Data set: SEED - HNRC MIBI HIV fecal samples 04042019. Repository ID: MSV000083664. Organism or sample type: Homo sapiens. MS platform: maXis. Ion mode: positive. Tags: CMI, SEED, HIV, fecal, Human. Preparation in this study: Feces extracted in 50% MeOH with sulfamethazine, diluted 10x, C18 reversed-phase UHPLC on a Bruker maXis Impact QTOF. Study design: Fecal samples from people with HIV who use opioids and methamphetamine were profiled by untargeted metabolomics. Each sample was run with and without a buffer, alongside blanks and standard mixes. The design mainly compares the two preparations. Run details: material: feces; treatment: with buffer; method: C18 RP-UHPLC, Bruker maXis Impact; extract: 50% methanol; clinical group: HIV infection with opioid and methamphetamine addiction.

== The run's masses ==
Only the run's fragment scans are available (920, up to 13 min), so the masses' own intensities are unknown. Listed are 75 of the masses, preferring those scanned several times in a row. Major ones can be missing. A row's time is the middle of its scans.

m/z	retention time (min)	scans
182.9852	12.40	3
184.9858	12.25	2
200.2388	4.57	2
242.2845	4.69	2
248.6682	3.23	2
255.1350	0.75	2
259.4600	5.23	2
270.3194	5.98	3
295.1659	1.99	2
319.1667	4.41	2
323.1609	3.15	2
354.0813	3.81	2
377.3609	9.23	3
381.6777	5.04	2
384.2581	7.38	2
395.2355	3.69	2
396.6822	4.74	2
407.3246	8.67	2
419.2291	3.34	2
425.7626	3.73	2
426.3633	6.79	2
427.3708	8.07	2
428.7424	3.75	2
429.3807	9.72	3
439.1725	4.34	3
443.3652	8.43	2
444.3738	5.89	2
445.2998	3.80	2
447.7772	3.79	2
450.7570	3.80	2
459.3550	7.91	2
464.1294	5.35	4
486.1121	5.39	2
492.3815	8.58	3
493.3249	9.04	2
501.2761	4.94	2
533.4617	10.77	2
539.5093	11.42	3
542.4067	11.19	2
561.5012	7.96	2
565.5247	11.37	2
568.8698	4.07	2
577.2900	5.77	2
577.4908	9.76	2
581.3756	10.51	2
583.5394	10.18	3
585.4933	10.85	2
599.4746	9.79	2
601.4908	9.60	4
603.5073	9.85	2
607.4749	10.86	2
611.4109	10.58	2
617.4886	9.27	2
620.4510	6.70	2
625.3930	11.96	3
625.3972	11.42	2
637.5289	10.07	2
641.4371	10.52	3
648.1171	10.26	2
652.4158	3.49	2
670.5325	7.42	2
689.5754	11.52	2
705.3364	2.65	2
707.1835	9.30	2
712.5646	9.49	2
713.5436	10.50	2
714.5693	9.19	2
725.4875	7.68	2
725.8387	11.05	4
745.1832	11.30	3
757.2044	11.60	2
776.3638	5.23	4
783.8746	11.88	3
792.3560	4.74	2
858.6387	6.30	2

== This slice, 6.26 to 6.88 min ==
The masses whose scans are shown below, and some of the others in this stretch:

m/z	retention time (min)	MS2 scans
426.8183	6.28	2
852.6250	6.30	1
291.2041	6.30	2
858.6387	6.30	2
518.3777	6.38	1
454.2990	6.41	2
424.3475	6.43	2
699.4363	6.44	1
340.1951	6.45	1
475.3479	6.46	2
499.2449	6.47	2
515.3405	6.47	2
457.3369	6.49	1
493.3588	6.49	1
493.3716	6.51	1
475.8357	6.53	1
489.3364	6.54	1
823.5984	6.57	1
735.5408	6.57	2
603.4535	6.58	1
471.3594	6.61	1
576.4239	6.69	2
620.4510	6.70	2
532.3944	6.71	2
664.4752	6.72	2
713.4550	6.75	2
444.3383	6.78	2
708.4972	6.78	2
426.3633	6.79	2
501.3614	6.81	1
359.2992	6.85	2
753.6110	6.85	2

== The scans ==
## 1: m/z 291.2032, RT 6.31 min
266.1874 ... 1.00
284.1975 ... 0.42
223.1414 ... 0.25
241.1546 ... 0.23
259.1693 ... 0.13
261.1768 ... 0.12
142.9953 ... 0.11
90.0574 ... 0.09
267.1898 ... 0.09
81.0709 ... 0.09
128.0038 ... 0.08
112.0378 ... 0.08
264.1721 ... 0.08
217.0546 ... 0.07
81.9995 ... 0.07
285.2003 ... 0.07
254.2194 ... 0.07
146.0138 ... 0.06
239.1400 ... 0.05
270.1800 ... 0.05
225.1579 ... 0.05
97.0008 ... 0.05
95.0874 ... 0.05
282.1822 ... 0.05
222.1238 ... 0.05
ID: Mass differences fit C5H8 to 223.1414. Low-mass fragments fit 81.0709 C6H9+.

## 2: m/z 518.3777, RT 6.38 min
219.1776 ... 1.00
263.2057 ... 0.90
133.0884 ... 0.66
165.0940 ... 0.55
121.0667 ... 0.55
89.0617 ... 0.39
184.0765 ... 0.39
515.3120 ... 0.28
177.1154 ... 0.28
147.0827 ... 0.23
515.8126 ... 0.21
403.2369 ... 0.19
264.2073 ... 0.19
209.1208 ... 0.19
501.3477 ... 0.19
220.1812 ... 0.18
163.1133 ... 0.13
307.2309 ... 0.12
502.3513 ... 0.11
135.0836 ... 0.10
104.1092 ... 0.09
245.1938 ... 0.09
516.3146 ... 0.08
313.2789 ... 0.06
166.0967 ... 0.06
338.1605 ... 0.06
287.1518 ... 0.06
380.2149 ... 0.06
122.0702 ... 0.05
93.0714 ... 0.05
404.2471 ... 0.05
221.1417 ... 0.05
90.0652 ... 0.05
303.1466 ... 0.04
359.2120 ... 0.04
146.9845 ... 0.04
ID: Low-mass fragments fit 163.1133 C11H15O+, 93.0714 C7H9+.

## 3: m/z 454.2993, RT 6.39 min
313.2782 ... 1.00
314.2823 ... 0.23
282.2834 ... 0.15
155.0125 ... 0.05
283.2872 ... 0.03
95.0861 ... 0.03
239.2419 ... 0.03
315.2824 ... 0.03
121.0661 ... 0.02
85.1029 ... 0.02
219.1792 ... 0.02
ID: Tentative composition C22H42N2NaO6+. The selected precursor is its M+1 isotope peak.

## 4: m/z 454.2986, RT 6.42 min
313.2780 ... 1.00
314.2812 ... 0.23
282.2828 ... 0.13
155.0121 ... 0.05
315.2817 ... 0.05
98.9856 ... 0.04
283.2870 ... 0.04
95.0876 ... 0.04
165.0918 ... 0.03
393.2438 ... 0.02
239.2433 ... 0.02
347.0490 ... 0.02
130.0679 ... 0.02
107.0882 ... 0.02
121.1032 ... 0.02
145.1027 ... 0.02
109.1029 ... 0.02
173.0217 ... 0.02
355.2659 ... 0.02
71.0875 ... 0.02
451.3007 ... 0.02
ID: The ion is C22H42N2NaO6+. The selected precursor is its M+1 isotope peak.

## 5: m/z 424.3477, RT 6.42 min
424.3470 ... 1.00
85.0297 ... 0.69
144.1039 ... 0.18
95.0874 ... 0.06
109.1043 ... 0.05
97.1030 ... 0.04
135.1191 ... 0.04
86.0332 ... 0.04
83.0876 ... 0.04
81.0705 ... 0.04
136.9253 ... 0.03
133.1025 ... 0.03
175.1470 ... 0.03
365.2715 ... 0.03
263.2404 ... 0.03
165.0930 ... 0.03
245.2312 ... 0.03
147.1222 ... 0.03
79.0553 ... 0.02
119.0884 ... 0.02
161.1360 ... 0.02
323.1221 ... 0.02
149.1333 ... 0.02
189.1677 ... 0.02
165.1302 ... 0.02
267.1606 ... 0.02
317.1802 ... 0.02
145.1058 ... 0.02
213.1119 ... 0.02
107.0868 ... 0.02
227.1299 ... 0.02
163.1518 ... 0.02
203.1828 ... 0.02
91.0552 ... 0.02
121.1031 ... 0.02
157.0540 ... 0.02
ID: Low-mass fragments fit 85.0297 C4H5O2+, 81.0705 C6H9+.

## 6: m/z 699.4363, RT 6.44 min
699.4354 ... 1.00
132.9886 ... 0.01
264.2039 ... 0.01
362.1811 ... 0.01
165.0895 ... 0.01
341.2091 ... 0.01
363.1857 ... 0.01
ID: Tentative composition C35H64NaO12+. Another ion of the same compound would help confirm this.

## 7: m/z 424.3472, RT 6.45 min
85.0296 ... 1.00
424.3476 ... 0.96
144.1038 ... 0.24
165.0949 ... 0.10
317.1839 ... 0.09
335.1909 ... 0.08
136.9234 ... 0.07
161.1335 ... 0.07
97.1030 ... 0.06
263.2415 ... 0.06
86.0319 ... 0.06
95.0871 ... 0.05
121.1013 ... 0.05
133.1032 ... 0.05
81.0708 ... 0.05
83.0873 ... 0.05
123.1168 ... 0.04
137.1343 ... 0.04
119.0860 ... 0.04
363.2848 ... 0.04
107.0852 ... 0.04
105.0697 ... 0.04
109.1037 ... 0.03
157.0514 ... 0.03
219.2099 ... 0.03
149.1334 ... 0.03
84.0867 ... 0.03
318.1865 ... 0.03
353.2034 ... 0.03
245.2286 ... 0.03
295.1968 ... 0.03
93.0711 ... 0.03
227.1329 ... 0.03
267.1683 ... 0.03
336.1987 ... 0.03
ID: Low-mass fragments fit 161.1335 C12H17+, 121.1013 C9H13+, 95.0871 C7H11+, 85.0296 C4H5O2+, 81.0708 C6H9+.

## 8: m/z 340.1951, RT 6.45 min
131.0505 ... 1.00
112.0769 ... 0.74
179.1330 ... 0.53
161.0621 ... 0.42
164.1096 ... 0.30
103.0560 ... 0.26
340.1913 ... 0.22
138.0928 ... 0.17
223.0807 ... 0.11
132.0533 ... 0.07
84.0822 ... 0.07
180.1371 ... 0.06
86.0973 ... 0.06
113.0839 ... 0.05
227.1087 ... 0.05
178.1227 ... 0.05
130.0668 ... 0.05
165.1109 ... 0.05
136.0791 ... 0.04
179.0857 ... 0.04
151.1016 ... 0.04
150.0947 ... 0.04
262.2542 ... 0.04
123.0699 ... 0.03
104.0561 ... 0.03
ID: Low-mass fragments fit 138.0928 C8H12NO+, 130.0668 C9H8N+, 112.0769 C6H10NO+, 86.0973 C5H12N+, 84.0822 C5H10N+.

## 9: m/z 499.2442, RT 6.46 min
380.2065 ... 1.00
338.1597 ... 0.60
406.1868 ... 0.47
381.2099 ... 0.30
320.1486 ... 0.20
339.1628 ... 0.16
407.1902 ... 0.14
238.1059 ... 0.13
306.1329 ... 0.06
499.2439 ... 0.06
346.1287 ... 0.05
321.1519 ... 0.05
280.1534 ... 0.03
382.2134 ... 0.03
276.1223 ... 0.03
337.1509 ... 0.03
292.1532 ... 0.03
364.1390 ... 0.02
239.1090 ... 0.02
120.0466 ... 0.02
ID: Tentative composition C31H32FN2O3+. This scan alone may not settle the call.

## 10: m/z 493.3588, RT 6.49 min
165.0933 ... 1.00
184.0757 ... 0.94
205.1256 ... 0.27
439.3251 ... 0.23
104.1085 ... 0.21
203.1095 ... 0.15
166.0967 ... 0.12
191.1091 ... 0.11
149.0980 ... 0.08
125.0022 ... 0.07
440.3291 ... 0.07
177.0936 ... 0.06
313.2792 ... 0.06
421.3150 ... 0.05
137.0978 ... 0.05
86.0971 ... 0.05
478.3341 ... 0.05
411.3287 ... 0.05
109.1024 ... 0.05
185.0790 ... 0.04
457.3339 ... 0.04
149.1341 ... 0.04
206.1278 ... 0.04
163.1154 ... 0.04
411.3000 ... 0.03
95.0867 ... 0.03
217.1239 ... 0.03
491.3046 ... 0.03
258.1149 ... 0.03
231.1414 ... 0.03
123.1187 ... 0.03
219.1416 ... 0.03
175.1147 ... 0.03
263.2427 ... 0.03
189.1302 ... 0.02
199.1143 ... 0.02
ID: Mass differences fit 3 H2O to 439.3251. Low-mass fragments fit 104.1085 C5H14NO+.

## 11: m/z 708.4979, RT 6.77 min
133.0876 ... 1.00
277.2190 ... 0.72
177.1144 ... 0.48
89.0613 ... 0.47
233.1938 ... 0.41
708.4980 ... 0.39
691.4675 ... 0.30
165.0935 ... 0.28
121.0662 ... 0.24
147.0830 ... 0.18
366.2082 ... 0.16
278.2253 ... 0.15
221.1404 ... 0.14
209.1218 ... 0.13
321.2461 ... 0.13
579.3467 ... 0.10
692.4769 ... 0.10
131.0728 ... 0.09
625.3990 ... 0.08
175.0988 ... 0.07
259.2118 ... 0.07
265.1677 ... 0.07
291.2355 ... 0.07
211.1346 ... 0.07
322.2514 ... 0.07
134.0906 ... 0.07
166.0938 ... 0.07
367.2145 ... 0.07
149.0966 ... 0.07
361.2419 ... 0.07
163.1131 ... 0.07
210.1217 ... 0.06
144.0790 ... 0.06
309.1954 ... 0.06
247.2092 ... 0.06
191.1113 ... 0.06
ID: The ion is C36H70NO12+. Confidence 0.90.
Fragment ions:
- 121.0662 = C8H9O+
- 149.0966 = C10H13O+
- 163.1131 = C11H15O+
- 211.1346 = C12H19O3+
- 221.1404 = C10H21O5+
- 277.2190 = C18H29O2+
- 366.2082 = C23H28NO3+
- 367.2145 = C20H31O6+
- 691.4675 = C36H67O12+ (loss of NH3)
- 708.4980 = C36H70NO12+ precursor

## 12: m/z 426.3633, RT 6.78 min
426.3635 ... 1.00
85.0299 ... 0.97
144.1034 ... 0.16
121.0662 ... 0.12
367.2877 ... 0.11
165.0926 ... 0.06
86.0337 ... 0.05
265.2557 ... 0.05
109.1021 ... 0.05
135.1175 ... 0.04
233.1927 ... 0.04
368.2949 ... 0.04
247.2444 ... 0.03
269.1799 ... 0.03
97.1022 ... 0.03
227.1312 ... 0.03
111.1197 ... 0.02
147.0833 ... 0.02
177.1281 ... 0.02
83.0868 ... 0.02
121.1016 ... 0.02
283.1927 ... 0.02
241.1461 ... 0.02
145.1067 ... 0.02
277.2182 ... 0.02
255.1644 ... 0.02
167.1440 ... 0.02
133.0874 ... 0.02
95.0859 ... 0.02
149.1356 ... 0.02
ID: Low-mass fragments fit 144.1034 C7H14NO2+, 121.0662 C8H9O+, 85.0299 C4H5O2+.

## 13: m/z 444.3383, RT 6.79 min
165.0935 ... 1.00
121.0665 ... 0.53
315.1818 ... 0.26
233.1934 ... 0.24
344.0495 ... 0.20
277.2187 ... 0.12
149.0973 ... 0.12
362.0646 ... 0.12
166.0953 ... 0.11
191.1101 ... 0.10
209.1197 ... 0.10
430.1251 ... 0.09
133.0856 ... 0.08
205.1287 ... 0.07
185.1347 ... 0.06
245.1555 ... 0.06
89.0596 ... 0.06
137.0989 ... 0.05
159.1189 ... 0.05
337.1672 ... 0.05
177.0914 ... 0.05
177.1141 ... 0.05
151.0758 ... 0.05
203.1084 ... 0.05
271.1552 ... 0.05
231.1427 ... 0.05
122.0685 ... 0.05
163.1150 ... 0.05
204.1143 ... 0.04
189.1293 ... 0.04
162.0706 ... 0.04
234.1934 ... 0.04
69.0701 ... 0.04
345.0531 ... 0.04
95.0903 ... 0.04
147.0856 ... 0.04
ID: Low-mass fragments fit 149.0973 C10H13O+, 89.0596 C4H9O2+.

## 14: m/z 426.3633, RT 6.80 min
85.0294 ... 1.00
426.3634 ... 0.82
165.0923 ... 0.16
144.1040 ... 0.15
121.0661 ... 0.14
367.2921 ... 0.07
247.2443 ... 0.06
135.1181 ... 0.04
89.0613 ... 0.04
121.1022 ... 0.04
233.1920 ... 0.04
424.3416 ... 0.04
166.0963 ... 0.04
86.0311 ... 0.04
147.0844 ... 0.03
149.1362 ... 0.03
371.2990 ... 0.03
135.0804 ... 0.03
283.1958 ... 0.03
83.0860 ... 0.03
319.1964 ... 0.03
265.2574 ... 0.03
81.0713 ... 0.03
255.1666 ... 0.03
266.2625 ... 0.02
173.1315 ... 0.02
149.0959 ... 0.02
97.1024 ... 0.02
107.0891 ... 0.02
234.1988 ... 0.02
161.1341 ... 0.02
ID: Low-mass fragments fit 121.0661 C8H9O+, 85.0294 C4H5O2+.

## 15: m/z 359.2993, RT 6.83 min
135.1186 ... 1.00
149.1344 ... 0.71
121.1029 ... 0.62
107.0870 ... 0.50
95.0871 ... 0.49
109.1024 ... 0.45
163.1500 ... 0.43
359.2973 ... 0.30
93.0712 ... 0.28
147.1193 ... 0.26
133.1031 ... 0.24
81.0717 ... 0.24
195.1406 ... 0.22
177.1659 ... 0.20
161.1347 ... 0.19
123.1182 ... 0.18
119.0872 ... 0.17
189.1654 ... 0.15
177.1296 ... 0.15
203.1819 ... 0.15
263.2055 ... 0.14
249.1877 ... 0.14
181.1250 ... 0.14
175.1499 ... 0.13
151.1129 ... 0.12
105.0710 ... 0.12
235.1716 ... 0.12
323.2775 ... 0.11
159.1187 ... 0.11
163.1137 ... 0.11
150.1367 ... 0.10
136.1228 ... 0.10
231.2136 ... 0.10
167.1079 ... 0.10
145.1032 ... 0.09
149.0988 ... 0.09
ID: Mass differences fit 2 H2O to 323.2775. Low-mass fragments fit 151.1129 C10H15O+, 123.1182 C9H15+, 109.1024 C8H13+, 107.0870 C8H11+, 105.0710 C8H9+, 95.0871 C7H11+, 93.0712 C7H9+.

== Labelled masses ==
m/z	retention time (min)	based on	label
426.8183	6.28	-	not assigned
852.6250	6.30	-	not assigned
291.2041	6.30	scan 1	not assigned
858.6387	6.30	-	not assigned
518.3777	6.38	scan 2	not assigned
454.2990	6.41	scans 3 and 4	perhaps an isotope peak of C22H42N2NaO6+
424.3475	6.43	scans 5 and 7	not assigned
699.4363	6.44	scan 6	tentatively C35H64NaO12+
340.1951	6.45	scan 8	not assigned
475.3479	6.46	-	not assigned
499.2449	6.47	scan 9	tentatively C31H32FN2O3+
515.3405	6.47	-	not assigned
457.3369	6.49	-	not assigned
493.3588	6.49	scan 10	not assigned
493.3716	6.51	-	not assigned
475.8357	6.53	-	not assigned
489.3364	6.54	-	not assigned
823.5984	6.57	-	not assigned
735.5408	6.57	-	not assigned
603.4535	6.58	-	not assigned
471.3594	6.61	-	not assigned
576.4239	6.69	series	probably an ethoxylated polymer, one of a series with steps of C2H4O
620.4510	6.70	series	probably an ethoxylated polymer, one of a series with steps of C2H4O
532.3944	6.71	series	probably an ethoxylated polymer, one of a series with steps of C2H4O
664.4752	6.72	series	probably an ethoxylated polymer, one of a series with steps of C2H4O
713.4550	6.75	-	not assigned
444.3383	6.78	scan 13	not assigned
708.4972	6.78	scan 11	C36H70NO12+, in a PEG-type series, so probably a contaminant
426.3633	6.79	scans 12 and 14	not assigned
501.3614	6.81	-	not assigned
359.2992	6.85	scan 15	not assigned
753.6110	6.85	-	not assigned